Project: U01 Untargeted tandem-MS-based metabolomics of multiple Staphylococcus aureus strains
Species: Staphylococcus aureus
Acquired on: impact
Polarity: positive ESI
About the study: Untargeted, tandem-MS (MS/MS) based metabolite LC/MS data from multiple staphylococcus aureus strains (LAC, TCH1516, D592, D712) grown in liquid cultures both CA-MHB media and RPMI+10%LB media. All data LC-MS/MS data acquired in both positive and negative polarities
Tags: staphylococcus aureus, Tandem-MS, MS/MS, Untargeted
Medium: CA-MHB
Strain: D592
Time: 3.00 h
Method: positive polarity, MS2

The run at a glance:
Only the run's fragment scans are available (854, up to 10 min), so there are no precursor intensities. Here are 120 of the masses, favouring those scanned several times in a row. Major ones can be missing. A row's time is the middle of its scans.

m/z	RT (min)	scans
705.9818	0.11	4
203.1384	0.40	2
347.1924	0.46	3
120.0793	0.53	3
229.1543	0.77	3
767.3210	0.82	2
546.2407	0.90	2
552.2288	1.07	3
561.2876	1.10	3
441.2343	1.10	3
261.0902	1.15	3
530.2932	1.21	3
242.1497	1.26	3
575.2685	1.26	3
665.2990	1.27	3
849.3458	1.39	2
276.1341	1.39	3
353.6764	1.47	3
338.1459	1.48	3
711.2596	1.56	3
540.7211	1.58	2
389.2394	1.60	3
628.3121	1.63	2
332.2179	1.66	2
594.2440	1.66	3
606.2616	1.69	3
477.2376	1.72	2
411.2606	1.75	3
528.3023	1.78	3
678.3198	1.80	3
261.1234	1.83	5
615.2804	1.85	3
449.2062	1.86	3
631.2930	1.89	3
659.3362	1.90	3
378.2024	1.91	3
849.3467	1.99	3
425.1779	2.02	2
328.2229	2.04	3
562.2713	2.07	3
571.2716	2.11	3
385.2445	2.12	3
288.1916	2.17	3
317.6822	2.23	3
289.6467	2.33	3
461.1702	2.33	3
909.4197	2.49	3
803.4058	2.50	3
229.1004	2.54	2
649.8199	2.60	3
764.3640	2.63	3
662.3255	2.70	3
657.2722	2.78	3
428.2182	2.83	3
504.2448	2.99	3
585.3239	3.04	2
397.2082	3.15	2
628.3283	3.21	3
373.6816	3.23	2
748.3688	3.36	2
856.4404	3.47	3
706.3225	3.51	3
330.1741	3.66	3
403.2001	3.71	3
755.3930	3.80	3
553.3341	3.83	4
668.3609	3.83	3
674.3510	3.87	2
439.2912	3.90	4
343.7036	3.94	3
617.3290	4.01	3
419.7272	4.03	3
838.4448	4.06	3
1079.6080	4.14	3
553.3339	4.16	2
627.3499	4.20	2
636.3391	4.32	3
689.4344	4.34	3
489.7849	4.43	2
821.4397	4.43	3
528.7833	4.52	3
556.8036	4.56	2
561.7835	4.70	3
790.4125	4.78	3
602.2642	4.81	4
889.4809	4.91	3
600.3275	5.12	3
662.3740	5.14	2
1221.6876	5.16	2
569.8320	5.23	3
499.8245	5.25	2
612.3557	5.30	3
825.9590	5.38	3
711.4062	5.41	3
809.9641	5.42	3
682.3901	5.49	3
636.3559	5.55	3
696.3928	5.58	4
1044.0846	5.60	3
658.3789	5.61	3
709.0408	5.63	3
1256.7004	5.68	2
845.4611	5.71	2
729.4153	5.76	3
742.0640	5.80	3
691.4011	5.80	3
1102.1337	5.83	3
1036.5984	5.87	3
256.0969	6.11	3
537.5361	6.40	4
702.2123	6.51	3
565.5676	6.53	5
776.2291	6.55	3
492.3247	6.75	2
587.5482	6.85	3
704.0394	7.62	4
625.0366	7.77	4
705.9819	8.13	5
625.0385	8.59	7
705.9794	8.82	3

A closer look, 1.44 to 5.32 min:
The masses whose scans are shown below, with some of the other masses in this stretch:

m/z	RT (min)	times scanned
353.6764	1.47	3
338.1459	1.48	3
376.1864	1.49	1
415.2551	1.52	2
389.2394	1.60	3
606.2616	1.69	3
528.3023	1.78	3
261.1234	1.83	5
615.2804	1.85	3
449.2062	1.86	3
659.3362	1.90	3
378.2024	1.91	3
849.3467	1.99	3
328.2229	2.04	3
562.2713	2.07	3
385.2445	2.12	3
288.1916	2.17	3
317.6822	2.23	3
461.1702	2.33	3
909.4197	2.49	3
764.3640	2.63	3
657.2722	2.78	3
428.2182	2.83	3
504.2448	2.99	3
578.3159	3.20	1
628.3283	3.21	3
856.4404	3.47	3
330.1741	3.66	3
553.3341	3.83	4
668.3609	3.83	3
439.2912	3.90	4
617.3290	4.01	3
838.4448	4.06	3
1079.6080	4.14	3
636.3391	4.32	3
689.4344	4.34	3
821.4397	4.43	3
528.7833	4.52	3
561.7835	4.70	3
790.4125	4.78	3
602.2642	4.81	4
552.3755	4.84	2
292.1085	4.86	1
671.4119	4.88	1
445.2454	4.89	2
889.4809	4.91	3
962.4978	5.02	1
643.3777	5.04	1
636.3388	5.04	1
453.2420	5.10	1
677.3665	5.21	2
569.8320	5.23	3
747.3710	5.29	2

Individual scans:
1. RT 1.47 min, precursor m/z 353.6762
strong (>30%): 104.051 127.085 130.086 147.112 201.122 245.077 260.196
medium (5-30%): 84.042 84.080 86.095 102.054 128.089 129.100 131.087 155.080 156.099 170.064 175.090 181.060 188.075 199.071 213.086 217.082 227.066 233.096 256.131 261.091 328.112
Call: Fragments with one fitting formula: 102.054 C4H8NO2+, 86.095 C5H12N+, 84.080 C5H10N+. Possible markers: 84.080 (lysine or pipecolate immonium). Formula: undetermined. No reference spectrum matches.

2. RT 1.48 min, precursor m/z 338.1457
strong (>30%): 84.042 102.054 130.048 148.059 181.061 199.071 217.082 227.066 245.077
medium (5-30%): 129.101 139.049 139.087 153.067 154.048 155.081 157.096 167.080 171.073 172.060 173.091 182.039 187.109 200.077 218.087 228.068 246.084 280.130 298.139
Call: Fragments with one fitting formula: 102.054 C4H8NO2+. Formula: undetermined. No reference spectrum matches.

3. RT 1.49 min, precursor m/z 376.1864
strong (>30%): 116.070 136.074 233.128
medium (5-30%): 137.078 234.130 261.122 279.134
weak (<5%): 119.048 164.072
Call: Tentatively Pro-Tyr-Pro, O=C(NC(Cc1ccc(O)cc1)C(=O)N1CCCC1C(=O)O)C1CCCN1 or a related isomer (C19H25N3O5, [M+H]+).
Annotated peaks:
- 279.134: C14H19N2O4+
- 261.122: C14H17N2O3+
- 233.128: C13H17N2O2+
- 136.074: C8H10NO+
- 119.048: C8H7O+
- 116.070: C5H10NO2+

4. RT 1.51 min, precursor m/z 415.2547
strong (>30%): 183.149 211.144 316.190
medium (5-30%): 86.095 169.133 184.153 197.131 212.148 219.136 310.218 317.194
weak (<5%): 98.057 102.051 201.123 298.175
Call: Ion C19H35N4O6+, likely [M+H]+ of C19H34N4O6; structure open.
Annotated peaks:
- 298.175: C14H24N3O4+
- 219.136: C14H19O2+
- 211.144: C11H19N2O2+
- 201.123: C9H17N2O3+
- 197.131: C15H17+
- 183.149: C10H19N2O+
- 169.133: C9H17N2O+
- 86.095: C5H12N+

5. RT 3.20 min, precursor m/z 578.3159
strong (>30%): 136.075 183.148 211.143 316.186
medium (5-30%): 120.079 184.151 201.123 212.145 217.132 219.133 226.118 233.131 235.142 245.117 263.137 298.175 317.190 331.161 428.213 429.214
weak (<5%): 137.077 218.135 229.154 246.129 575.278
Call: Ion C28H44N5O8+, likely [M+H]+ of C28H43N5O8; structure open.
Annotated peaks:
- 316.186: C14H26N3O5+
- 298.175: C14H24N3O4+
- 263.137: C14H19N2O3+
- 246.129: C18H16N+
- 245.117: C15H17O3+
- 235.142: C13H19N2O2+
- 233.131: C18H17+
- 229.154: C11H21N2O3+
- 226.118: C10H16N3O3+
- 219.133: C9H19N2O4+
- 217.132: C13H17N2O+
- 211.143: C11H19N2O2+
- 201.123: C9H17N2O3+
- 183.148: C10H19N2O+
- 136.075: C8H10NO+
- 120.079: C8H10N+

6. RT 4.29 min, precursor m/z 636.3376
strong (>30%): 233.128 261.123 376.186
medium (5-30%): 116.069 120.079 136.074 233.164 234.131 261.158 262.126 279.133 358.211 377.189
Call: Ion C34H46N5O7+, likely [M+H]+ of C34H45N5O7; structure open.
Annotated peaks:
- 358.211: C20H28N3O3+
- 279.133: C14H19N2O4+
- 261.158: C15H21N2O2+
- 261.123: C14H17N2O3+
- 233.164: C14H21N2O+
- 233.128: C13H17N2O2+
- 136.074: C8H10NO+
- 120.079: C8H10N+
- 116.069: C5H10NO2+
Possible structures for C34H45N5O7 [M+H]+ (probability):
- CCC(C)C(NC(=O)C(N)Cc1ccccc1)C(=O)N1CCCC1C(=O)NC(Cc1ccc(O)cc1)C(=O)N1CCCC1C(=O)O (in silico): 7%
- CC(C)CC(NC(=O)C(N)Cc1ccccc1)C(=O)N1CCCC1C(=O)NC(Cc1ccc(O)cc1)C(=O)N1CCCC1C(=O)O (in silico): 5%
- something else: 88%

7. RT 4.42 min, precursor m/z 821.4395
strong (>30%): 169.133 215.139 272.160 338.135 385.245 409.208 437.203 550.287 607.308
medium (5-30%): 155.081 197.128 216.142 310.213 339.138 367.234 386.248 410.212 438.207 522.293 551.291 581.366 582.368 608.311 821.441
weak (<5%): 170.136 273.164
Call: Ion C38H61N8O12+, likely [M+H]+ of C38H60N8O12; structure open.
Annotated peaks:
- 821.441: precursor
- 215.139: C10H19N2O3+
- 197.128: C10H17N2O2+
- 169.133: C9H17N2O+
- 155.081: C7H11N2O2+
Possible structures for C38H60N8O12 [M+H]+ (probability):
- CC(C)CC(NC(=O)C(NC(=O)C1CCCN1C(=O)C(CCC(=O)O)NC(=O)C1CCC(=O)N1)C(C)C)C(=O)NCC(=O)N1CCCC1C(=O)NC(C(=O)O)C(C)C (in silico): 20%
- something else: 80%

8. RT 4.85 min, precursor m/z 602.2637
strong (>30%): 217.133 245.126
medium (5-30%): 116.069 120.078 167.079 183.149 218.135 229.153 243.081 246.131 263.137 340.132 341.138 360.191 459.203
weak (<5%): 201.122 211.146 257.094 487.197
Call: Ion C29H40N5O7S+, likely [M+H]+ of C29H39N5O7S; structure open.
Annotated peaks:
- 263.137: C14H19N2O3+
- 245.126: C14H17N2O2+
- 229.153: C11H21N2O3+
- 217.133: C13H17N2O+
- 211.146: C16H19+
- 201.122: C9H17N2O3+
- 183.149: C10H19N2O+
- 116.069: C5H10NO2+
Possible structures for C29H39N5O7S [M+H]+ (probability):
- CSCCC(NC(=O)C1CCC(=O)N1)C(=O)N1CCCC1C(=O)NC(Cc1ccccc1)C(=O)N1CCCC1C(=O)O (in silico): 22%
- something else: 78%

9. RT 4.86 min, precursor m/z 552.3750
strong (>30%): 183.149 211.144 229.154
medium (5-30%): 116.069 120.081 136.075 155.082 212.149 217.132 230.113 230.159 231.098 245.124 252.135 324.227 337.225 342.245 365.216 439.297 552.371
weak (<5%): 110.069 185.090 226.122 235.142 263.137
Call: Ion C28H50N5O6+, likely [M+H]+ of C28H49N5O6; structure open.
Annotated peaks:
- 552.371: precursor
- 365.216: C18H29N4O4+
- 324.227: C17H30N3O3+
- 263.137: C14H19N2O3+
- 245.124: C9H17N4O4+
- 235.142: C13H19N2O2+
- 231.098: C9H15N2O5+
- 230.113: C9H16N3O4+
- 229.154: C11H21N2O3+
- 226.122: C15H16NO+
- 217.132: C13H17N2O+
- 211.144: C11H19N2O2+
- 183.149: C10H19N2O+
- 155.082: C7H11N2O2+
- 136.075: C8H10NO+
- 120.081: C8H10N+
- 116.069: C5H10NO2+
- 110.069: C5H8N3+
Possible structures for C28H49N5O6 [M+H]+ (probability):
- CC(C)CC(N)C(=O)N1CCCC1C(=O)NC(CC(C)C)C(=O)N1CCCC1C(=O)NC(CC(C)C)C(=O)O: 11%
- CCC(C)C(N)C(=O)N1CCCC1C(=O)NC(C(=O)N1CCCC1C(=O)NC(C(=O)O)C(C)CC)C(C)CC (in silico): 4%
- something else: 85%

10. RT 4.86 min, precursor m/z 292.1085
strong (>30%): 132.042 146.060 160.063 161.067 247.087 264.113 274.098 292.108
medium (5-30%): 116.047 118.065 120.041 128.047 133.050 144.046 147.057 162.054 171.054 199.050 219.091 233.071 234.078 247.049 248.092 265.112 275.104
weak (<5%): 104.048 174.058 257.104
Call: Ion C17H14N3O2+, likely [M+H]+ of C17H13N3O2; structure open.
Annotated peaks:
- 292.108: precursor
- 274.098: C17H12N3O+
- 264.113: C16H14N3O+
- 247.087: C16H11N2O+
- 233.071: C15H9N2O+
- 219.091: C15H11N2+
- 199.050: C11H7N2O2+
- 171.054: C10H7N2O+
- 162.054: C9H8NO2+
- 146.060: C9H8NO+
- 132.042: C8H6NO+
- 118.065: C8H8N+
- 104.048: C7H6N+

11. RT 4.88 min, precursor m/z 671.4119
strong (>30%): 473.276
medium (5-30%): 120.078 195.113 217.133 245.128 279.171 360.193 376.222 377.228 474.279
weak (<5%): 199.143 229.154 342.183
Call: Tentatively CC(C)CC(NC(=O)C(Cc1ccccc1)NC(=O)C1CCCN1C(=O)C1CCCN1C(=O)C(NC(=O)C(N)C(C)C)C(C)C)C(=O)O or a related isomer (C35H54N6O7, [M+H]+). Class: Polypeptides.
Annotated peaks:
- 473.276: C25H37N4O5+
- 342.183: C24H24NO+
- 245.128: C14H17N2O2+
- 229.154: C11H21N2O3+
- 217.133: C13H17N2O+
- 199.143: C10H19N2O2+
- 195.113: C10H15N2O2+

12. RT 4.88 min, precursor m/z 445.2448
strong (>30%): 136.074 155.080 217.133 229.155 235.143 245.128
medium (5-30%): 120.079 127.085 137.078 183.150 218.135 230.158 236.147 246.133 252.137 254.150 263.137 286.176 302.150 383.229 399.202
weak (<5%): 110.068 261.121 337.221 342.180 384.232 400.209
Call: Losses from the precursor: C2H6O to 399.202. Tentative formulas, best first: C23H33N4O5+ 0.09. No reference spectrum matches.

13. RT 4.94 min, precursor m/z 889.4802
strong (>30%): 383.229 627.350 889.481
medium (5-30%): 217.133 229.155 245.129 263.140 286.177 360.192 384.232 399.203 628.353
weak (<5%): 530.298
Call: Tentatively CCC(C)C(NC(=O)C1CCCN1C(=O)CNC(=O)C1CCCN1C(=O)C(Cc1ccccc1)NC(=O)C1CCCN1C(=O)C(Cc1ccc(O)cc1)NC(=O)C(N)C(C)C)C(=O)O or a related isomer (C46H64N8O10, [M+H]+).
Annotated peaks:
- 889.481: precursor
- 229.155: C11H21N2O3+
- 217.133: C13H17N2O+
Possible structures for C46H64N8O10 [M+H]+ (probability):
- CCC(C)C(NC(=O)C1CCCN1C(=O)CNC(=O)C1CCCN1C(=O)C(Cc1ccccc1)NC(=O)C1CCCN1C(=O)C(Cc1ccc(O)cc1)NC(=O)C(N)C(C)C)C(=O)O: 38%
- something else: 62%

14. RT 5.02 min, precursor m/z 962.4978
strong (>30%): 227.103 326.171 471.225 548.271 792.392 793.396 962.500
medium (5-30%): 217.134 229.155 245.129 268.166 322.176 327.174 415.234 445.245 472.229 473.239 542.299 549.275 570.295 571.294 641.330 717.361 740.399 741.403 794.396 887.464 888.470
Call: Ion C48H68N9O12+, likely [M+H]+ of C48H67N9O12; structure open.
Annotated peaks:
- 962.500: precursor
- 887.464: C46H63N8O10+
- 229.155: C11H21N2O3+
- 217.134: C13H17N2O+
Possible structures for C48H67N9O12 [M+H]+ (probability):
- CC(NC(=O)C(N)C(C)C)C(=O)N1CCCC1C(=O)NC(Cc1ccccc1)C(=O)N1CCCC1C(=O)NC(CCC(=O)O)C(=O)NC(C(=O)NC(Cc1ccccc1)C(=O)NCC(=O)O)C(C)C (in silico): 14%
- something else: 86%

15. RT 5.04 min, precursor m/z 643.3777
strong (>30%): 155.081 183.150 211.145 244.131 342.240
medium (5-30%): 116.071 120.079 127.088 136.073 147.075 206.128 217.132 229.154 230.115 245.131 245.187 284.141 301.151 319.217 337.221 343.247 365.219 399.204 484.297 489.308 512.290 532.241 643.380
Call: Ion C33H51N6O7+, likely [M+H]+ of C33H50N6O7; structure open. Class: Polypeptides.
Annotated peaks:
- 643.380: precursor
- 512.290: C32H38N3O3+
- 399.204: C21H27N4O4+
- 342.240: C22H32NO2+
- 319.217: C22H27N2+
- 284.141: C21H18N+
- 245.131: C19H17+
- 229.154: C11H21N2O3+
- 217.132: C13H17N2O+
- 206.128: C11H16N3O+
- 183.150: C10H19N2O+
- 155.081: C7H11N2O2+
- 147.075: C5H11N2O3+
- 120.079: C8H10N+
- 116.071: C5H10NO2+
Possible structures for C33H50N6O7 [M+H]+ (probability):
- CCC(C)C(NC(=O)C(NC(=O)C1CCCN1C(=O)C(Cc1ccccc1)NC(=O)C1CCCN1C(=O)CN)C(C)CC)C(=O)O: 9%
- CCC(C)C(NC(=O)C1CCCN1C(=O)C(Cc1ccccc1)NC(=O)C1CCCN1C(=O)CN)C(=O)NC(CC(C)C)C(=O)O: 3%
- something else: 88%

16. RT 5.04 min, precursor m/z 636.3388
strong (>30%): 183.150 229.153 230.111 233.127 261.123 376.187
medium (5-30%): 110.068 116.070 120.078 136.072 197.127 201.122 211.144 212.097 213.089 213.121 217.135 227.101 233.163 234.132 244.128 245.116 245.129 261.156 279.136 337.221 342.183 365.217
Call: Ion C34H46N5O7+, likely [M+H]+ of C34H45N5O7; structure open. This scan alone may not settle the call.
Annotated peaks:
- 342.183: C24H24NO+
- 279.136: C19H19O2+
- 261.123: C14H17N2O3+
- 245.116: C15H17O3+
- 244.128: C10H18N3O4+
- 233.163: C14H21N2O+
- 233.127: C13H17N2O2+
- 230.111: C9H16N3O4+
- 229.153: C11H21N2O3+
- 227.101: C10H15N2O4+
- 211.144: C11H19N2O2+
- 201.122: C9H17N2O3+
- 197.127: C10H17N2O2+
- 183.150: C10H19N2O+
- 136.072: C3H10N3O3+
- 116.070: C5H10NO2+

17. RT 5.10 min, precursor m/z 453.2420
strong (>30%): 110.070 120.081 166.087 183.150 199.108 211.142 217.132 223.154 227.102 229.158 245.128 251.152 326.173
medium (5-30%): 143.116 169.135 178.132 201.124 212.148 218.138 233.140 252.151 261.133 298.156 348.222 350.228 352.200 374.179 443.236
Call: Fragments with one fitting formula: 120.081 C8H10N+. Possible markers: 120.081 (phenylalanine immonium). Tentative formulas, best first: C23H37N2O5S+ 0.11. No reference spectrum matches.

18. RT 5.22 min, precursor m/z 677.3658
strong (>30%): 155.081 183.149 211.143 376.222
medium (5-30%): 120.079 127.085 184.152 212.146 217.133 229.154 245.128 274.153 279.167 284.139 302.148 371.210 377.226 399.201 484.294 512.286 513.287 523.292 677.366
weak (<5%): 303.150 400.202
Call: Ion C36H49N6O7+, likely [M+H]+ of C36H48N6O7; structure open.
Annotated peaks:
- 677.366: precursor
- 484.294: C31H38N3O2+
- 371.210: C25H27N2O+
- 302.148: C16H20N3O3+
- 274.153: C15H20N3O2+
- 245.128: C14H17N2O2+
- 229.154: C11H21N2O3+
- 217.133: C13H17N2O+
- 211.143: C11H19N2O2+
- 183.149: C10H19N2O+
- 155.081: C7H11N2O2+
- 120.079: C8H10N+

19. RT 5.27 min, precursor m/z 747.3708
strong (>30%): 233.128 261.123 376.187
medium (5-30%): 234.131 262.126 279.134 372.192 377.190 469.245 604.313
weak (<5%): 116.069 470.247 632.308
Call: Ion C39H51N6O9+, likely [M+H]+ of C39H50N6O9; structure open.
Annotated peaks:
- 632.308: C34H42N5O7+
- 261.123: C14H17N2O3+
- 233.128: C13H17N2O2+
- 116.069: C5H10NO2+

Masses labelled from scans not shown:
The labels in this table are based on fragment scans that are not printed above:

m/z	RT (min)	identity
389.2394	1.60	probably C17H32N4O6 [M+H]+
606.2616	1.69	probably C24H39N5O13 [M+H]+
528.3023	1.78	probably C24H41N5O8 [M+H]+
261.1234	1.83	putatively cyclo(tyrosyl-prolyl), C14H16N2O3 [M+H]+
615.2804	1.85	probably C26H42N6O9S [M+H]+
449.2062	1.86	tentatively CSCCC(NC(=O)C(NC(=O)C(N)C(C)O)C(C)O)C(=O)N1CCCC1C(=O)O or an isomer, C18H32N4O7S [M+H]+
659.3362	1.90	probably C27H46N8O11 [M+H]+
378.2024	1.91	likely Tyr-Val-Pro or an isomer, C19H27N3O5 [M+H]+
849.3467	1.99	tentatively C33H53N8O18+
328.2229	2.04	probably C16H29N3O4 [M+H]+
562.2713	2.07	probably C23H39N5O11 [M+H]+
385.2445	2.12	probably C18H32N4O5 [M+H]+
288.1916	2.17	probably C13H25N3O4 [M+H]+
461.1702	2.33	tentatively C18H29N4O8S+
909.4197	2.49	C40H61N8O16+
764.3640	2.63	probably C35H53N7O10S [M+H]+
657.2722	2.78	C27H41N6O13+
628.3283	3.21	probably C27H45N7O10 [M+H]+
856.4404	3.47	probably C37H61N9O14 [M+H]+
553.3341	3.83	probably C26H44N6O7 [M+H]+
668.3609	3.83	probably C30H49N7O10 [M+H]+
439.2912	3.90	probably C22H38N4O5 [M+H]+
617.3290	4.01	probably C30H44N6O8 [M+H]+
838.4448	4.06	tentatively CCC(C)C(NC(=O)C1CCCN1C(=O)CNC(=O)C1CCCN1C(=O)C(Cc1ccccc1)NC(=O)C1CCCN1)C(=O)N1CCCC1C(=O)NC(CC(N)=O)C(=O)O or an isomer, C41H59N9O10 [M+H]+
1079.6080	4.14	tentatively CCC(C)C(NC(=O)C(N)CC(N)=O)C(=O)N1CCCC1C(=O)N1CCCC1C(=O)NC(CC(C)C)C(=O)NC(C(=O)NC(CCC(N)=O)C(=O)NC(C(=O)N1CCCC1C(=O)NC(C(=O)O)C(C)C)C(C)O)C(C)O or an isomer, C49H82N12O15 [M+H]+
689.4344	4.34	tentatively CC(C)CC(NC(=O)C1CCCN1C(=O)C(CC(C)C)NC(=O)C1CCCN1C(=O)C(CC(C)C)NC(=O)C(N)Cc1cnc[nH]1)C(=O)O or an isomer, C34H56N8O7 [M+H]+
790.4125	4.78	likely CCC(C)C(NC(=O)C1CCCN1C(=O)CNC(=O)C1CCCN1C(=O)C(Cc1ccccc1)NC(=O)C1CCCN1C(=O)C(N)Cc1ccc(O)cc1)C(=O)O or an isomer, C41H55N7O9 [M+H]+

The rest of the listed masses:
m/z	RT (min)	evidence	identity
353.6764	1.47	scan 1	no label
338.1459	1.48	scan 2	no label
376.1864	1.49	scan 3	tentatively Pro-Tyr-Pro or an isomer, C19H25N3O5 [M+H]+
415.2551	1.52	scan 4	probably C19H34N4O6 [M+H]+
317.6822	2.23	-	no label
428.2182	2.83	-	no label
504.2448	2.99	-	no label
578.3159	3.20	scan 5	probably C28H43N5O8 [M+H]+
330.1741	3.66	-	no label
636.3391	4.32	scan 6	probably C34H45N5O7 [M+H]+
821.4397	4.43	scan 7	probably C38H60N8O12 [M+H]+
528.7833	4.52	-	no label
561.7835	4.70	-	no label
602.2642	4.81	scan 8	probably C29H39N5O7S [M+H]+
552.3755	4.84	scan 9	probably C28H49N5O6 [M+H]+
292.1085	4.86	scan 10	probably C17H13N3O2 [M+H]+
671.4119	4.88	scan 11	tentatively CC(C)CC(NC(=O)C(Cc1ccccc1)NC(=O)C1CCCN1C(=O)C1CCCN1C(=O)C(NC(=O)C(N)C(C)C)C(C)C)C(=O)O or an isomer, C35H54N6O7 [M+H]+
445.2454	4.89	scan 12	no label
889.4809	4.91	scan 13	tentatively CCC(C)C(NC(=O)C1CCCN1C(=O)CNC(=O)C1CCCN1C(=O)C(Cc1ccccc1)NC(=O)C1CCCN1C(=O)C(Cc1ccc(O)cc1)NC(=O)C(N)C(C)C)C(=O)O or an isomer, C46H64N8O10 [M+H]+
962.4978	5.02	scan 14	probably C48H67N9O12 [M+H]+
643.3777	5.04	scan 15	probably C33H50N6O7 [M+H]+
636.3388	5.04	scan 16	probably C34H45N5O7 [M+H]+
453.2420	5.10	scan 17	no label
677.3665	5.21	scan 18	probably C36H48N6O7 [M+H]+
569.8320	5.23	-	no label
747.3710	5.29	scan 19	probably C39H50N6O9 [M+H]+